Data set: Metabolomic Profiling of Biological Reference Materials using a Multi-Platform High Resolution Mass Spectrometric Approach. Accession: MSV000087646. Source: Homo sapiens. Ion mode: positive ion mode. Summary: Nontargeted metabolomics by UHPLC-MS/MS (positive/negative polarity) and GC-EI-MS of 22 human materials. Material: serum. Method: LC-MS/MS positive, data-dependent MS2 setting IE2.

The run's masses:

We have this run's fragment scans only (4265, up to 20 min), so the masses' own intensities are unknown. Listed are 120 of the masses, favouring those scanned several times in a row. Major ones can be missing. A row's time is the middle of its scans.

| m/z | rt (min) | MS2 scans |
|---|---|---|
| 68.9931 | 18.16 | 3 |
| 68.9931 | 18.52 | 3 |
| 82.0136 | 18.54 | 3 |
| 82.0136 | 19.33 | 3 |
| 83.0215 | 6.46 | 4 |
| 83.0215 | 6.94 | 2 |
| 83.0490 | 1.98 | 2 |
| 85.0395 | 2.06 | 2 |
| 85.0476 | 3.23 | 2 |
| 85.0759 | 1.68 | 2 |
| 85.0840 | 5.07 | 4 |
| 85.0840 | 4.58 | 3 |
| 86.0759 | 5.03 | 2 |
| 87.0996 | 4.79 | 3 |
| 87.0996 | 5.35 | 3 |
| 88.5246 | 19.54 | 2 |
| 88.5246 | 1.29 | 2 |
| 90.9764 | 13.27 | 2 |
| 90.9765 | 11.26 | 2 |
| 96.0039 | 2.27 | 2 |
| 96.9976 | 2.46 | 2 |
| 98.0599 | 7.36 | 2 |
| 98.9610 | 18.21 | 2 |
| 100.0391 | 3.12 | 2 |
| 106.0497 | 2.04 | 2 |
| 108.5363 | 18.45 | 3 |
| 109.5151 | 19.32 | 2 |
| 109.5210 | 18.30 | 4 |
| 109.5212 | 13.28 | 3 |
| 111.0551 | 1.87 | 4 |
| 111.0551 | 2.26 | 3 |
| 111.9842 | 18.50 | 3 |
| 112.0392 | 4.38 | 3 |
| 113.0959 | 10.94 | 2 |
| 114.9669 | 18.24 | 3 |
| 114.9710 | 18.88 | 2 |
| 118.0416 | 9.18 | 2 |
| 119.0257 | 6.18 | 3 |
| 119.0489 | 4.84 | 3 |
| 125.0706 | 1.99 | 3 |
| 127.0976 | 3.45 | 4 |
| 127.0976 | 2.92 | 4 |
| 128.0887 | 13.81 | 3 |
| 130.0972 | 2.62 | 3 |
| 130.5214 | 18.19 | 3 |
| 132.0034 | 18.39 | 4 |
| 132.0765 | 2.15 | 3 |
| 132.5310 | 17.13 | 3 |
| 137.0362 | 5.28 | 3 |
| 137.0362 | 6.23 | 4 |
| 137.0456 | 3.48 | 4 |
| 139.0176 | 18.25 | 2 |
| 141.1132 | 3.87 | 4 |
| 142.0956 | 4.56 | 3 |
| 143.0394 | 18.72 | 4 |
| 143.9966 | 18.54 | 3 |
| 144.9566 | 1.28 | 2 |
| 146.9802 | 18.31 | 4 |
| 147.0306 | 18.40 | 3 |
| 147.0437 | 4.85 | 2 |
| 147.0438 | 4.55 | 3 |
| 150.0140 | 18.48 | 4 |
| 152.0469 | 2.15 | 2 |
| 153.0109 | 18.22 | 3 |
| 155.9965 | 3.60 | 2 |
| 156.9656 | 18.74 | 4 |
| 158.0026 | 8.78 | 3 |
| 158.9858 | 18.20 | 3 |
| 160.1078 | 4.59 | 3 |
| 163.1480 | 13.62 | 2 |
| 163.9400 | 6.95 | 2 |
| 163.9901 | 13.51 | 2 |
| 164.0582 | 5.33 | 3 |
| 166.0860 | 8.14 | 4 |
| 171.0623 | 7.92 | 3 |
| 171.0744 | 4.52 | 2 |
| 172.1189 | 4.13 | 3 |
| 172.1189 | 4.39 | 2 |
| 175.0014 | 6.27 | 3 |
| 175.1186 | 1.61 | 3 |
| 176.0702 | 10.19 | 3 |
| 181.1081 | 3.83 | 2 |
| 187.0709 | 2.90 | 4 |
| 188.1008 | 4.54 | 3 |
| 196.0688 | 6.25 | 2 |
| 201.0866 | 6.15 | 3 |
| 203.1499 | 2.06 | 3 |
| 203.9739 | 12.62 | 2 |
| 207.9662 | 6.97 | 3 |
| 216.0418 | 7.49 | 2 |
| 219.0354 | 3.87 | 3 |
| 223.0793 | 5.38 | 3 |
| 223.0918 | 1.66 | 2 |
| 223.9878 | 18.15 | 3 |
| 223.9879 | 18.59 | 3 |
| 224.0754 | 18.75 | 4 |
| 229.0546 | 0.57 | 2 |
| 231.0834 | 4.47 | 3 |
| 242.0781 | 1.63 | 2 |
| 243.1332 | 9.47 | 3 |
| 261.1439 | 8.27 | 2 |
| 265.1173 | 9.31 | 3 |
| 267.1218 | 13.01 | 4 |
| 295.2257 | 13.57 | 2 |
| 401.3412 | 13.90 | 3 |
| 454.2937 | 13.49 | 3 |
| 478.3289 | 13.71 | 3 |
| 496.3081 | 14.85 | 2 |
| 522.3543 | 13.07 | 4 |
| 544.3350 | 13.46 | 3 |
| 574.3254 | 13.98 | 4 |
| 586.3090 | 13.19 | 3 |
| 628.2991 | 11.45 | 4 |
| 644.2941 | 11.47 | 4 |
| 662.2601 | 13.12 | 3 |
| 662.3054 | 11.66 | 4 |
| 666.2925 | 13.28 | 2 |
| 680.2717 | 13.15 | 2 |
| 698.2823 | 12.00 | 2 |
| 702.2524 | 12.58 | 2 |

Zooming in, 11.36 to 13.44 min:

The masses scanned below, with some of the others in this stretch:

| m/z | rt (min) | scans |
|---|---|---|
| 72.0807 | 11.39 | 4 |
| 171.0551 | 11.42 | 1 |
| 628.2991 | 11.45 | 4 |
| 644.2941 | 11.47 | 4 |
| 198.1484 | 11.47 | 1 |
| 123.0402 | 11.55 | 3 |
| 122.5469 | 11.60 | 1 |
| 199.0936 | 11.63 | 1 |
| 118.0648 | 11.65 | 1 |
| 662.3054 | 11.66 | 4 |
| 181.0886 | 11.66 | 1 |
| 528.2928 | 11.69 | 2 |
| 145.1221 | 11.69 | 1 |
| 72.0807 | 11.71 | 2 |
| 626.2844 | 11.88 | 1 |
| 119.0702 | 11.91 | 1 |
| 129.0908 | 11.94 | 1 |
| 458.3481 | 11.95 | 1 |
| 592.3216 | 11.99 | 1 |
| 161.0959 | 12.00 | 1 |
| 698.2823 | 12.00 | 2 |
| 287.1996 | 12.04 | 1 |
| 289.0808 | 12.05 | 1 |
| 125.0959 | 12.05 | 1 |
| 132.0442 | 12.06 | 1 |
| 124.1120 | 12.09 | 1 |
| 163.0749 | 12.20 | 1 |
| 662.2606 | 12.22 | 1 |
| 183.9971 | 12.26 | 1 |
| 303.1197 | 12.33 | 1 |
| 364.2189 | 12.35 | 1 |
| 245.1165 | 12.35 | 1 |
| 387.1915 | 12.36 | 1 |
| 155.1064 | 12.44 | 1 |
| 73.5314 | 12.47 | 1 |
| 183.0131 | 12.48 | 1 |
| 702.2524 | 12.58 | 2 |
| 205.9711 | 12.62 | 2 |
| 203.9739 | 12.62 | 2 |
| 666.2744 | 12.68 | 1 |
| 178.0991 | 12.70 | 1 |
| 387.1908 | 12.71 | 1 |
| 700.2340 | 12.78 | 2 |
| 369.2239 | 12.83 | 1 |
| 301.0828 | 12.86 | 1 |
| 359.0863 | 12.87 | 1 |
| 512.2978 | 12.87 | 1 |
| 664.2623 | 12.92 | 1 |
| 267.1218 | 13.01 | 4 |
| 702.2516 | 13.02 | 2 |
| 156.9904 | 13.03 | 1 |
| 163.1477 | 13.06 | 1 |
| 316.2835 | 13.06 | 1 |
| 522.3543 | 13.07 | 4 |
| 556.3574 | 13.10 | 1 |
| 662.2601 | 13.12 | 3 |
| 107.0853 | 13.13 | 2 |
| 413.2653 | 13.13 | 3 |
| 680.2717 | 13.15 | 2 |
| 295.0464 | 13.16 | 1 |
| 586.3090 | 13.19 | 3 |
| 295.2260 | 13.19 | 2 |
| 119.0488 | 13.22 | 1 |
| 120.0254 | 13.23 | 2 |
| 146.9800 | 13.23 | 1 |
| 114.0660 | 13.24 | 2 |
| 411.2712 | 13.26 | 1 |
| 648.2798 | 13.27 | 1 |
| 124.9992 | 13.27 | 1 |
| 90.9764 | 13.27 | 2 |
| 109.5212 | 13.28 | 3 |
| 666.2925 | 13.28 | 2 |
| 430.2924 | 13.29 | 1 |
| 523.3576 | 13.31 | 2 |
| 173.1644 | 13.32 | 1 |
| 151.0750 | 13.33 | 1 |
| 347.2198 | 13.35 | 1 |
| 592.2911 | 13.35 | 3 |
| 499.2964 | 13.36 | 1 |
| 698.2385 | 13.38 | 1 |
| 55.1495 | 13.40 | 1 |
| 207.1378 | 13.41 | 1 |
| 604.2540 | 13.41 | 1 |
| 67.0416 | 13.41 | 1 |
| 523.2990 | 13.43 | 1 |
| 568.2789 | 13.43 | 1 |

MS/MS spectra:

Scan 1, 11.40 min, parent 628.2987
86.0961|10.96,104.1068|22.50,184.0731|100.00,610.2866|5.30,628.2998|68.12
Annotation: Precursor ion composition C36H45ClF2NO4+; no structure assigned.
Peak formulas, by exact mass: m/z 628.2998 C36H45ClF2NO4+ precursor; m/z 610.2866 C36H43ClF2NO3+ loss of H2O; m/z 104.1068 C5H14NO+; m/z 86.0961 C5H12N+

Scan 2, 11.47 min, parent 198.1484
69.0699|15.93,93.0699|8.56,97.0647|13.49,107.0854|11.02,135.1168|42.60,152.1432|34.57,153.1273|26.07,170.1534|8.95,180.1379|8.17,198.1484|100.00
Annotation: Composition C11H20NO2+; not identified further. Confidence 1.00.
Peak formulas, by exact mass: m/z 198.1484 C11H20NO2+ precursor; m/z 180.1379 C11H18NO+ loss of H2O; m/z 170.1534 C10H20NO+ loss of CO; m/z 153.1273 C10H17O+ loss of CH3NO; m/z 152.1432 C10H18N+ loss of CH2O2; m/z 135.1168 C10H15+ loss of CH5NO2; m/z 107.0854 C8H11+ loss of C3H9NO2; m/z 97.0647 C6H9O+ loss of C5H11NO; m/z 93.0699 C7H9+ loss of C4H11NO2; m/z 69.0699 C5H9+ loss of C6H11NO2

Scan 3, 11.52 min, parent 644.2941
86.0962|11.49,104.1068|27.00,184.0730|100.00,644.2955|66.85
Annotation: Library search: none. No formula scored well. Low-mass fragments fit 104.1068 C5H14NO+, 86.0962 C5H12N+.

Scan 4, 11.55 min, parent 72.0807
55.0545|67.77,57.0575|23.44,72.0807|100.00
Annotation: Ion C4H10N+, likely [M+H]+ of C4H9N; structure open. Confidence 0.92.
Chance of each structure: Pyrrolidine, C1CCNC1 as [M+H]+ 0.38; 1-amino-2-methylpropan-2-ol, CC(C)(O)CN as [M+H-H2O]+ 0.05; none of these 0.57
Peak formulas, by exact mass: m/z 72.0807 C4H10N+ precursor; m/z 55.0545 C4H7+ loss of NH3

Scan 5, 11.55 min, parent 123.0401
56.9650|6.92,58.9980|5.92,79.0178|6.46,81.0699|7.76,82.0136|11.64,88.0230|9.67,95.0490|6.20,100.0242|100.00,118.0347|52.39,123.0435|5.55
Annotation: Probably not a sample metabolite as such: magnesium adduct ion, MgC4H7N2O+. Confidence 0.92.

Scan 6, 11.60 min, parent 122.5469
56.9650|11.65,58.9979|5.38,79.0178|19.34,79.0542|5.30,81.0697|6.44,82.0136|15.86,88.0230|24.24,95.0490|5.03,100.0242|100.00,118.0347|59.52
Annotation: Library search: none. No formula scored well.

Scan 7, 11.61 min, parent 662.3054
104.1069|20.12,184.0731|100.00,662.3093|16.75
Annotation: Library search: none. Ranked ion formulas (unconfirmed): C36H44N3O9+ 0.34; C32H50NNaO10P+ 0.16. Low-mass fragments fit 104.1069 C5H14NO+.

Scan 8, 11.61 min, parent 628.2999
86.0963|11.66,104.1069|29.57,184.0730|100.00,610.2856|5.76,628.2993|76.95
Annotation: Formula only (level 4): C34H40F3N3O5, [M+H]+.
Peak formulas, by exact mass: m/z 628.2993 C34H41F3N3O5+ precursor; m/z 610.2856 C34H39F3N3O4+ loss of H2O; m/z 104.1069 C5H14NO+; m/z 86.0963 C5H12N+

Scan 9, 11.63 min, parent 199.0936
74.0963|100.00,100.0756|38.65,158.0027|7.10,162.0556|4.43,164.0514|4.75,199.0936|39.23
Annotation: Ion formula probably C8H16NaO4+. Another ion of the same compound would help confirm this. Much of the strong signal is not assigned to this ion.

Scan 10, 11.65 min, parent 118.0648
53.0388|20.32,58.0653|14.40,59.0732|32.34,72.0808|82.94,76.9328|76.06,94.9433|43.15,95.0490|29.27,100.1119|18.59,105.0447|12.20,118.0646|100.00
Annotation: Composition C8H8N+; not identified further.

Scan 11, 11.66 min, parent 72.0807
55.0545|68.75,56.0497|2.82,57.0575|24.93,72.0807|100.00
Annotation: Ion C4H10N+, likely [M+H]+ of C4H9N; structure open. Confidence 0.92.
Chance of each structure: Pyrrolidine, C1CCNC1 as [M+H]+ 0.38; 1-amino-2-methylpropan-2-ol, CC(C)(O)CN as [M+H-H2O]+ 0.05; none of these 0.57
Peak formulas, by exact mass: m/z 72.0807 C4H10N+ precursor; m/z 56.0497 C3H6N+ loss of CH4; m/z 55.0545 C4H7+ loss of NH3

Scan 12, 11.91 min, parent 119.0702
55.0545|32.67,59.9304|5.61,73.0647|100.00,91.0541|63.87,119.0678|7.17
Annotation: Ion C5H11O3+, likely [M+H]+ of C5H10O3; structure open. Confidence 0.98.
Chance of each structure for C5H10O3 [M+H]+: 2-Hydroxy-3-methylbutyric acid, CC(C)C(O)C(=O)O 0.36; CCCC(O)C(=O)O 0.15; 2-hydroxy-2-methylbutyric acid, CCC(C)(O)C(=O)O 0.08; 3-hydroxy-2,2-dimethylpropanoic acid, CC(C)(CO)C(=O)O 0.04; none of these 0.37
Peak formulas, by exact mass: m/z 73.0647 C4H9O+ loss of CH2O2; m/z 55.0545 C4H7+ loss of CH2O2 + H2O

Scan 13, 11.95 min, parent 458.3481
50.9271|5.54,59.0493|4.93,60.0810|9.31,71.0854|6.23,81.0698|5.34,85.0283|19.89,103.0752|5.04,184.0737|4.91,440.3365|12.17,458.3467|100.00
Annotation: Level 3: CAR 18:1;O2 | C25H47NO6 | [M+H]+.
Peak formulas, by exact mass: m/z 458.3467 C25H48NO6+ precursor; m/z 440.3365 C25H46NO5+ loss of H2O; m/z 103.0752 C5H11O2+; m/z 85.0283 C4H5O2+; m/z 81.0698 C6H9+; m/z 71.0854 C5H11+; m/z 60.0810 C3H10N+; m/z 59.0493 C3H7O+

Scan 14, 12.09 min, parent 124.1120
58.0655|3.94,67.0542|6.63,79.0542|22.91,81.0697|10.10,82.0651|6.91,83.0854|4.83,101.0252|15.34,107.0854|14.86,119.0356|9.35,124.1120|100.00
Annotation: Composition C8H14N+; not identified further. Confidence 0.99.
Peak formulas, by exact mass: m/z 124.1120 C8H14N+ precursor; m/z 107.0854 C8H11+ loss of NH3; m/z 83.0854 C6H11+ loss of C2H3N; m/z 82.0651 C5H8N+ loss of C3H6; m/z 81.0697 C6H9+ loss of C2H5N; m/z 79.0542 C6H7+ loss of C2H7N; m/z 67.0542 C5H7+ loss of C3H7N; m/z 58.0655 C3H8N+ loss of C5H6

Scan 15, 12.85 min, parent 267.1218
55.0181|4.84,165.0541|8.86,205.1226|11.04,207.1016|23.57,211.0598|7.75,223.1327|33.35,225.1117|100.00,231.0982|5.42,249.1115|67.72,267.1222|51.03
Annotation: Composition C14H19O5+; not identified further. Confidence 1.00.
Peak formulas, by exact mass: m/z 267.1222 C14H19O5+ precursor; m/z 249.1115 C14H17O4+ loss of H2O; m/z 225.1117 C12H17O4+ loss of C2H2O; m/z 223.1327 C13H19O3+ loss of CO2; m/z 211.0598 C10H11O5+ loss of C4H8; m/z 207.1016 C12H15O3+ loss of C2H4O2; m/z 205.1226 C13H17O2+ loss of CH2O3; m/z 165.0541 C9H9O3+ loss of C5H10O2; m/z 55.0181 C3H3O+

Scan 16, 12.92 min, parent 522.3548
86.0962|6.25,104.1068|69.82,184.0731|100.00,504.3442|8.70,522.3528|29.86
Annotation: lysophosphatidylcholine; LPC 18:1; C26H52NO7P; [M+H]+.
Peak formulas, by exact mass: m/z 522.3528 C26H53NO7P+ precursor; m/z 504.3442 C26H51NO6P+ loss of H2O; m/z 184.0731 C5H15NO4P+; m/z 104.1068 C5H14NO+; m/z 86.0962 C5H12N+

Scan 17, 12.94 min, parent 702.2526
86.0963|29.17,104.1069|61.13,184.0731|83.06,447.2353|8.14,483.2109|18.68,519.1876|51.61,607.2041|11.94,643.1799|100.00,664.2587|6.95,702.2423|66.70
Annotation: Formula C35H39F3N3O7P ([M+H]+), rings plus double bonds: 17. No structure assigned.
Peak formulas, by exact mass: m/z 664.2587 C35H40FN3O7P+ loss of F2; m/z 643.1799 C32H31F3N2O7P+ loss of C3H9N; m/z 104.1069 C5H14NO+; m/z 86.0963 C5H12N+

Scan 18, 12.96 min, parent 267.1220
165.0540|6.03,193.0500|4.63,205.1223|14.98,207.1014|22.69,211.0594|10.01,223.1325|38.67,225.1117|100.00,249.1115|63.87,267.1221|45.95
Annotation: Composition C14H19O5+; not identified further. Confidence 1.00.
Peak formulas, by exact mass: m/z 267.1221 C14H19O5+ precursor; m/z 249.1115 C14H17O4+ loss of H2O; m/z 225.1117 C12H17O4+ loss of C2H2O; m/z 223.1325 C13H19O3+ loss of CO2; m/z 211.0594 C10H11O5+ loss of C4H8; m/z 207.1014 C12H15O3+ loss of C2H4O2; m/z 205.1223 C13H17O2+ loss of CH2O3; m/z 193.0500 C10H9O4+ loss of C4H10O; m/z 165.0540 C9H9O3+ loss of C5H10O2

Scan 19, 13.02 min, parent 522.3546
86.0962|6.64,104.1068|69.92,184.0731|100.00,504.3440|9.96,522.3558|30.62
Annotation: Fragments are those of a lysophosphatidylcholine. Mass fits LPC 18:1, C26H52NO7P, as [M+H]+.
Peak formulas, by exact mass: m/z 522.3558 C26H53NO7P+ precursor; m/z 504.3440 C26H51NO6P+ loss of H2O; m/z 184.0731 C5H15NO4P+; m/z 104.1068 C5H14NO+; m/z 86.0962 C5H12N+

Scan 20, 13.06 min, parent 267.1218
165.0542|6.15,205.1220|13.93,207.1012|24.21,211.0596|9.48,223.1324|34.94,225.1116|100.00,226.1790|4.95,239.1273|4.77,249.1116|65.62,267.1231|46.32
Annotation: Composition C14H19O5+; not identified further. Confidence 1.00.
Peak formulas, by exact mass: m/z 267.1231 C14H19O5+ precursor; m/z 249.1116 C14H17O4+ loss of H2O; m/z 239.1273 C13H19O4+ loss of CO; m/z 225.1116 C12H17O4+ loss of C2H2O; m/z 223.1324 C13H19O3+ loss of CO2; m/z 211.0596 C10H11O5+ loss of C4H8; m/z 207.1012 C12H15O3+ loss of C2H4O2; m/z 205.1220 C13H17O2+ loss of CH2O3; m/z 165.0542 C9H9O3+ loss of C5H10O2

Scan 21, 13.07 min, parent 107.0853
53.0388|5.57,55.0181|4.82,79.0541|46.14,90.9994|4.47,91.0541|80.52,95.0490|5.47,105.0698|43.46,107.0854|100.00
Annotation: Composition C8H11+; not identified further. Confidence 1.00.
Peak formulas, by exact mass: m/z 107.0854 C8H11+ precursor; m/z 91.0541 C7H7+ loss of CH4; m/z 79.0541 C6H7+ loss of C2H4; m/z 53.0388 C4H5+ loss of C4H6

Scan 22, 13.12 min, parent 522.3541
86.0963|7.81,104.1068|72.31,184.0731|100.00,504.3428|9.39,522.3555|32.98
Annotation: Fragments are those of a lysophosphatidylcholine. Mass fits LPC 18:1, C26H52NO7P, as [M+H]+. The chain is known only by its carbons and double bonds.
Peak formulas, by exact mass: m/z 522.3555 C26H53NO7P+ precursor; m/z 504.3428 C26H51NO6P+ loss of H2O; m/z 184.0731 C5H15NO4P+; m/z 104.1068 C5H14NO+; m/z 86.0963 C5H12N+

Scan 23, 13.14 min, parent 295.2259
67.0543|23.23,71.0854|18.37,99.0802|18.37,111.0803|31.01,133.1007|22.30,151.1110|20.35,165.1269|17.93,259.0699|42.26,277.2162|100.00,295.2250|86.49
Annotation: Composition C18H31O3+; not identified further. Confidence 1.00.
Peak formulas, by exact mass: m/z 295.2250 C18H31O3+ precursor; m/z 277.2162 C18H29O2+ loss of H2O; m/z 165.1269 C11H17O+ loss of C7H14O2; m/z 151.1110 C10H15O+ loss of C8H16O2; m/z 133.1007 C10H13+ loss of C8H18O3; m/z 111.0803 C7H11O+ loss of C11H20O2; m/z 99.0802 C6H11O+ loss of C12H20O2; m/z 71.0854 C5H11+; m/z 67.0543 C5H7+

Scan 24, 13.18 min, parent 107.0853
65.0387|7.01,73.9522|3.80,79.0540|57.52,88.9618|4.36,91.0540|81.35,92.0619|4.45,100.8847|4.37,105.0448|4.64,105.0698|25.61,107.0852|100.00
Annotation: Composition C8H11+; not identified further. Confidence 1.00.
Peak formulas, by exact mass: m/z 107.0852 C8H11+ precursor; m/z 91.0540 C7H7+ loss of CH4; m/z 79.0540 C6H7+ loss of C2H4; m/z 65.0387 C5H5+ loss of C3H6

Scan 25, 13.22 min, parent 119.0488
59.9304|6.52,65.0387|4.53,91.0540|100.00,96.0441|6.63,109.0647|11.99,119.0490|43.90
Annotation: Composition C8H7O+; not identified further. Confidence 1.00.
Peak formulas, by exact mass: m/z 119.0490 C8H7O+ precursor; m/z 91.0540 C7H7+ loss of CO; m/z 65.0387 C5H5+ loss of C3H2O

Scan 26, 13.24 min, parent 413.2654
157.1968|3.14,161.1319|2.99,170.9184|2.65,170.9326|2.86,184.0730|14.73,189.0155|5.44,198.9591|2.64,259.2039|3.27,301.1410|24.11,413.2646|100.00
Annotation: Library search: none. Ranked ion formulas (unconfirmed): C19H42O7P+ 0.28. Low-mass fragments fit 161.1319 C12H17+.

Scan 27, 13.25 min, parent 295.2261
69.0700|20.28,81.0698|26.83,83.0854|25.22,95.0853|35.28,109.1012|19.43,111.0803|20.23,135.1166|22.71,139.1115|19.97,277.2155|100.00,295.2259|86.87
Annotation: Composition C18H31O3+; not identified further. Confidence 1.00.
Peak formulas, by exact mass: m/z 295.2259 C18H31O3+ precursor; m/z 277.2155 C18H29O2+ loss of H2O; m/z 139.1115 C9H15O+ loss of C9H16O2; m/z 135.1166 C10H15+ loss of C8H16O3; m/z 111.0803 C7H11O+ loss of C11H20O2; m/z 109.1012 C8H13+ loss of C10H18O3; m/z 95.0853 C7H11+; m/z 83.0854 C6H11+; m/z 81.0698 C6H9+; m/z 69.0700 C5H9+

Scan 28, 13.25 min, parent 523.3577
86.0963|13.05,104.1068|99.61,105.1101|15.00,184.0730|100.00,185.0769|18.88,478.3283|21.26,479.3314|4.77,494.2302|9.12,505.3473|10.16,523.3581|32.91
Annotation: Composition C26H53NO7P+; not identified further. What was isolated is the M+1 isotope of that ion. Confidence 0.98.

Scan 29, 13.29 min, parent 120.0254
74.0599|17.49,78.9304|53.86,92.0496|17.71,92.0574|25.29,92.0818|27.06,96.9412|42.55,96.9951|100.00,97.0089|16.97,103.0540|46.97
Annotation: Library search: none. No formula scored well.

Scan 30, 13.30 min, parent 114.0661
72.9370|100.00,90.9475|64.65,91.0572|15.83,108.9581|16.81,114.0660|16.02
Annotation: Ion formula probably C4H8N3O+. The call may need more than this one scan. Much of the strong signal is not assigned to this ion.

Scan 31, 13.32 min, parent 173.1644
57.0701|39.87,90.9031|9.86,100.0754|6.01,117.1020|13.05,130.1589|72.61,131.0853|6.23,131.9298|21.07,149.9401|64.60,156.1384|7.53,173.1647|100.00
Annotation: Ion C9H21N2O+, likely [M+H]+ of C9H20N2O; structure open. A better scan would help confirm this. Confidence 0.93.
Chance of each structure for C9H20N2O [M+H]+: 1,1-dibutylurea, CCCCN(CCCC)C(N)=O 0.18; none of these 0.82
Peak formulas, by exact mass: m/z 173.1647 C9H21N2O+ precursor; m/z 156.1384 C9H18NO+ loss of NH3; m/z 130.1589 C8H20N+ loss of HNCO; m/z 117.1020 C5H13N2O+ loss of C4H8; m/z 100.0754 C5H10NO+ loss of C4H11N; m/z 57.0701 C4H9+ loss of C5H12N2O

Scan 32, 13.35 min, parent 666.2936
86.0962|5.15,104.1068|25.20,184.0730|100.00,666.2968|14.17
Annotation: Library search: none. No formula scored well. Low-mass fragments fit 104.1068 C5H14NO+, 86.0962 C5H12N+.

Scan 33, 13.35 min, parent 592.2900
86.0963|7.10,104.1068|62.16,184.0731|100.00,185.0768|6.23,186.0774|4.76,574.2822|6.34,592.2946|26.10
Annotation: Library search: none. No formula scored well. Low-mass fragments fit 104.1068 C5H14NO+, 86.0963 C5H12N+.

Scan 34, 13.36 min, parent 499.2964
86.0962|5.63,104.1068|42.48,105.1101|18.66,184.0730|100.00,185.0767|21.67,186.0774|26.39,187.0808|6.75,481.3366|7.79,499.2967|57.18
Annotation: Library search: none. No formula scored well. Low-mass fragments fit 104.1068 C5H14NO+, 86.0962 C5H12N+.

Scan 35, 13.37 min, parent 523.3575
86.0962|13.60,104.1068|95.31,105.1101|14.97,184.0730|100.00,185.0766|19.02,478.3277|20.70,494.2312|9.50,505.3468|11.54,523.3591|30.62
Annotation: Composition C26H53NO7P+; not identified further. Confidence 0.98. Class: Glycerophospholipids. What was isolated is the M+1 isotope of that ion.

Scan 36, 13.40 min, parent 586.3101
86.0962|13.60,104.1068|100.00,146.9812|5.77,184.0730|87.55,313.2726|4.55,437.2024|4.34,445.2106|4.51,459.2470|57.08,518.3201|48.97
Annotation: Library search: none. No formula scored well. Low-mass fragments fit 104.1068 C5H14NO+, 86.0962 C5H12N+.

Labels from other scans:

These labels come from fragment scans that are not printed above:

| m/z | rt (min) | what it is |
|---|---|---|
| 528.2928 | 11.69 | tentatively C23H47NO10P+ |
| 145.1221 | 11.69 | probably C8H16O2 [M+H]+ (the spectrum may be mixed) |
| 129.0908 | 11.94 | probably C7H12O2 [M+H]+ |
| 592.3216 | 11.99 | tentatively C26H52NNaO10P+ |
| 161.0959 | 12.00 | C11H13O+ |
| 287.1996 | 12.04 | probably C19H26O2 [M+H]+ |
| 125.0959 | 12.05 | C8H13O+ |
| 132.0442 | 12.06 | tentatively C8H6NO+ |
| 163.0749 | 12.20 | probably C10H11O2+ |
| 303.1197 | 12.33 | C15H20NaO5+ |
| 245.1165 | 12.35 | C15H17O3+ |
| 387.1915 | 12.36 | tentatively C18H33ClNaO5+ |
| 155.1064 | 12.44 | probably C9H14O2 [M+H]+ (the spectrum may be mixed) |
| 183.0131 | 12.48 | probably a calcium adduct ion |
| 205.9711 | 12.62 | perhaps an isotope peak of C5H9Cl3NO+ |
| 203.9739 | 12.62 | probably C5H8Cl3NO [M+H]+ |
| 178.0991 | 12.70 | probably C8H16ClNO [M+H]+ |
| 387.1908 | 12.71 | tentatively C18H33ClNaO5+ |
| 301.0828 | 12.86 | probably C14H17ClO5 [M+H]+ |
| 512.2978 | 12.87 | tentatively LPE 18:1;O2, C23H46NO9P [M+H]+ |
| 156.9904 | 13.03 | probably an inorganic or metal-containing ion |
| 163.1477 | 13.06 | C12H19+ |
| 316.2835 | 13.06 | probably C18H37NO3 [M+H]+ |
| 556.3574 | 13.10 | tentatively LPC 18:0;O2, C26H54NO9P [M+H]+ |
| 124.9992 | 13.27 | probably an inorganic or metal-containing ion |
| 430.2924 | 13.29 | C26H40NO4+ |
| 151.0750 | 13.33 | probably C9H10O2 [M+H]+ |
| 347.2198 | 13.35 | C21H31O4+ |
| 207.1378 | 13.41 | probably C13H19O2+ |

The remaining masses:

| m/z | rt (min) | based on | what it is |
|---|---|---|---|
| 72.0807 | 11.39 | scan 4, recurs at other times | probably C4H9N [M+H]+ (perhaps background, or a peak's tail) |
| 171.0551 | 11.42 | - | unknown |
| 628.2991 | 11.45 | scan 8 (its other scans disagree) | probably C34H40F3N3O5 [M+H]+ |
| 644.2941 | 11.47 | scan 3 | unknown |
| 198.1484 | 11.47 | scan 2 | C11H20NO2+ |
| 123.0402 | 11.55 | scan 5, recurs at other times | probably a magnesium adduct ion (perhaps background, or a peak's tail) |
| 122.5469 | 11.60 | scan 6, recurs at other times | unknown (perhaps background, or a peak's tail) |
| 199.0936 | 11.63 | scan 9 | tentatively C8H16NaO4+ (the spectrum may be mixed) |
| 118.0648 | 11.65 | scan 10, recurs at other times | probably C8H8N+ (perhaps background, or a peak's tail) |
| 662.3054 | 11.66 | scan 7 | unknown |
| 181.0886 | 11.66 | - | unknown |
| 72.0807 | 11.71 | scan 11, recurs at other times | probably C4H9N [M+H]+ (perhaps background, or a peak's tail) |
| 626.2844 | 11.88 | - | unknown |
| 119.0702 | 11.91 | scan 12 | probably C5H10O3 [M+H]+ |
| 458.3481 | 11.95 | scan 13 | CAR 18:1;O2, C25H47NO6 [M+H]+ |
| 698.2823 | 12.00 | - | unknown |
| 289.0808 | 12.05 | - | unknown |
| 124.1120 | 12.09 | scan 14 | C8H14N+ |
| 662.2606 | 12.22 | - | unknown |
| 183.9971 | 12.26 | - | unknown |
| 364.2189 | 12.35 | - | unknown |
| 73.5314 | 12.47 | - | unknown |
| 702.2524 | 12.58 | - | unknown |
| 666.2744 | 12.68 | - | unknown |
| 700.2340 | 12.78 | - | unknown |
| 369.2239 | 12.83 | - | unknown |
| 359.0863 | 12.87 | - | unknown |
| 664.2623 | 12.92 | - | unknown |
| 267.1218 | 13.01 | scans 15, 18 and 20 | C14H19O5+ |
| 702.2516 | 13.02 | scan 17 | probably C35H39F3N3O7P [M+H]+ |
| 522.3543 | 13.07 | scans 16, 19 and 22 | LPC 18:1, C26H52NO7P [M+H]+ |
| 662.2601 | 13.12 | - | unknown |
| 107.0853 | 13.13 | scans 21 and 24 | C8H11+ |
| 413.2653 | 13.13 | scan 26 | unknown |
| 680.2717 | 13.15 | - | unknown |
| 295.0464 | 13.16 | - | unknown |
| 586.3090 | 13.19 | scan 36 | unknown |
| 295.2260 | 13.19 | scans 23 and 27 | C18H31O3+ |
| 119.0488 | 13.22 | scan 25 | C8H7O+ |
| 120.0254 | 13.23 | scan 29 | unknown |
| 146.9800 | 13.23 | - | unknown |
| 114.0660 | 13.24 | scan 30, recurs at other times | tentatively C4H8N3O+ (the spectrum may be mixed) (perhaps background, or a peak's tail) |
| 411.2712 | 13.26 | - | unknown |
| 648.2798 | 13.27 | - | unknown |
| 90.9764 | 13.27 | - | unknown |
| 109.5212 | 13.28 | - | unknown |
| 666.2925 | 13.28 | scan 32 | unknown |
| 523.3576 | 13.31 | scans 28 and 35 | perhaps an isotope peak of C26H53NO7P+ |
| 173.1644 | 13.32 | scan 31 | probably C9H20N2O [M+H]+ |
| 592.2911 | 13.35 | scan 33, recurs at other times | unknown (perhaps background, or a peak's tail) |
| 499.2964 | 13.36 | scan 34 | unknown |
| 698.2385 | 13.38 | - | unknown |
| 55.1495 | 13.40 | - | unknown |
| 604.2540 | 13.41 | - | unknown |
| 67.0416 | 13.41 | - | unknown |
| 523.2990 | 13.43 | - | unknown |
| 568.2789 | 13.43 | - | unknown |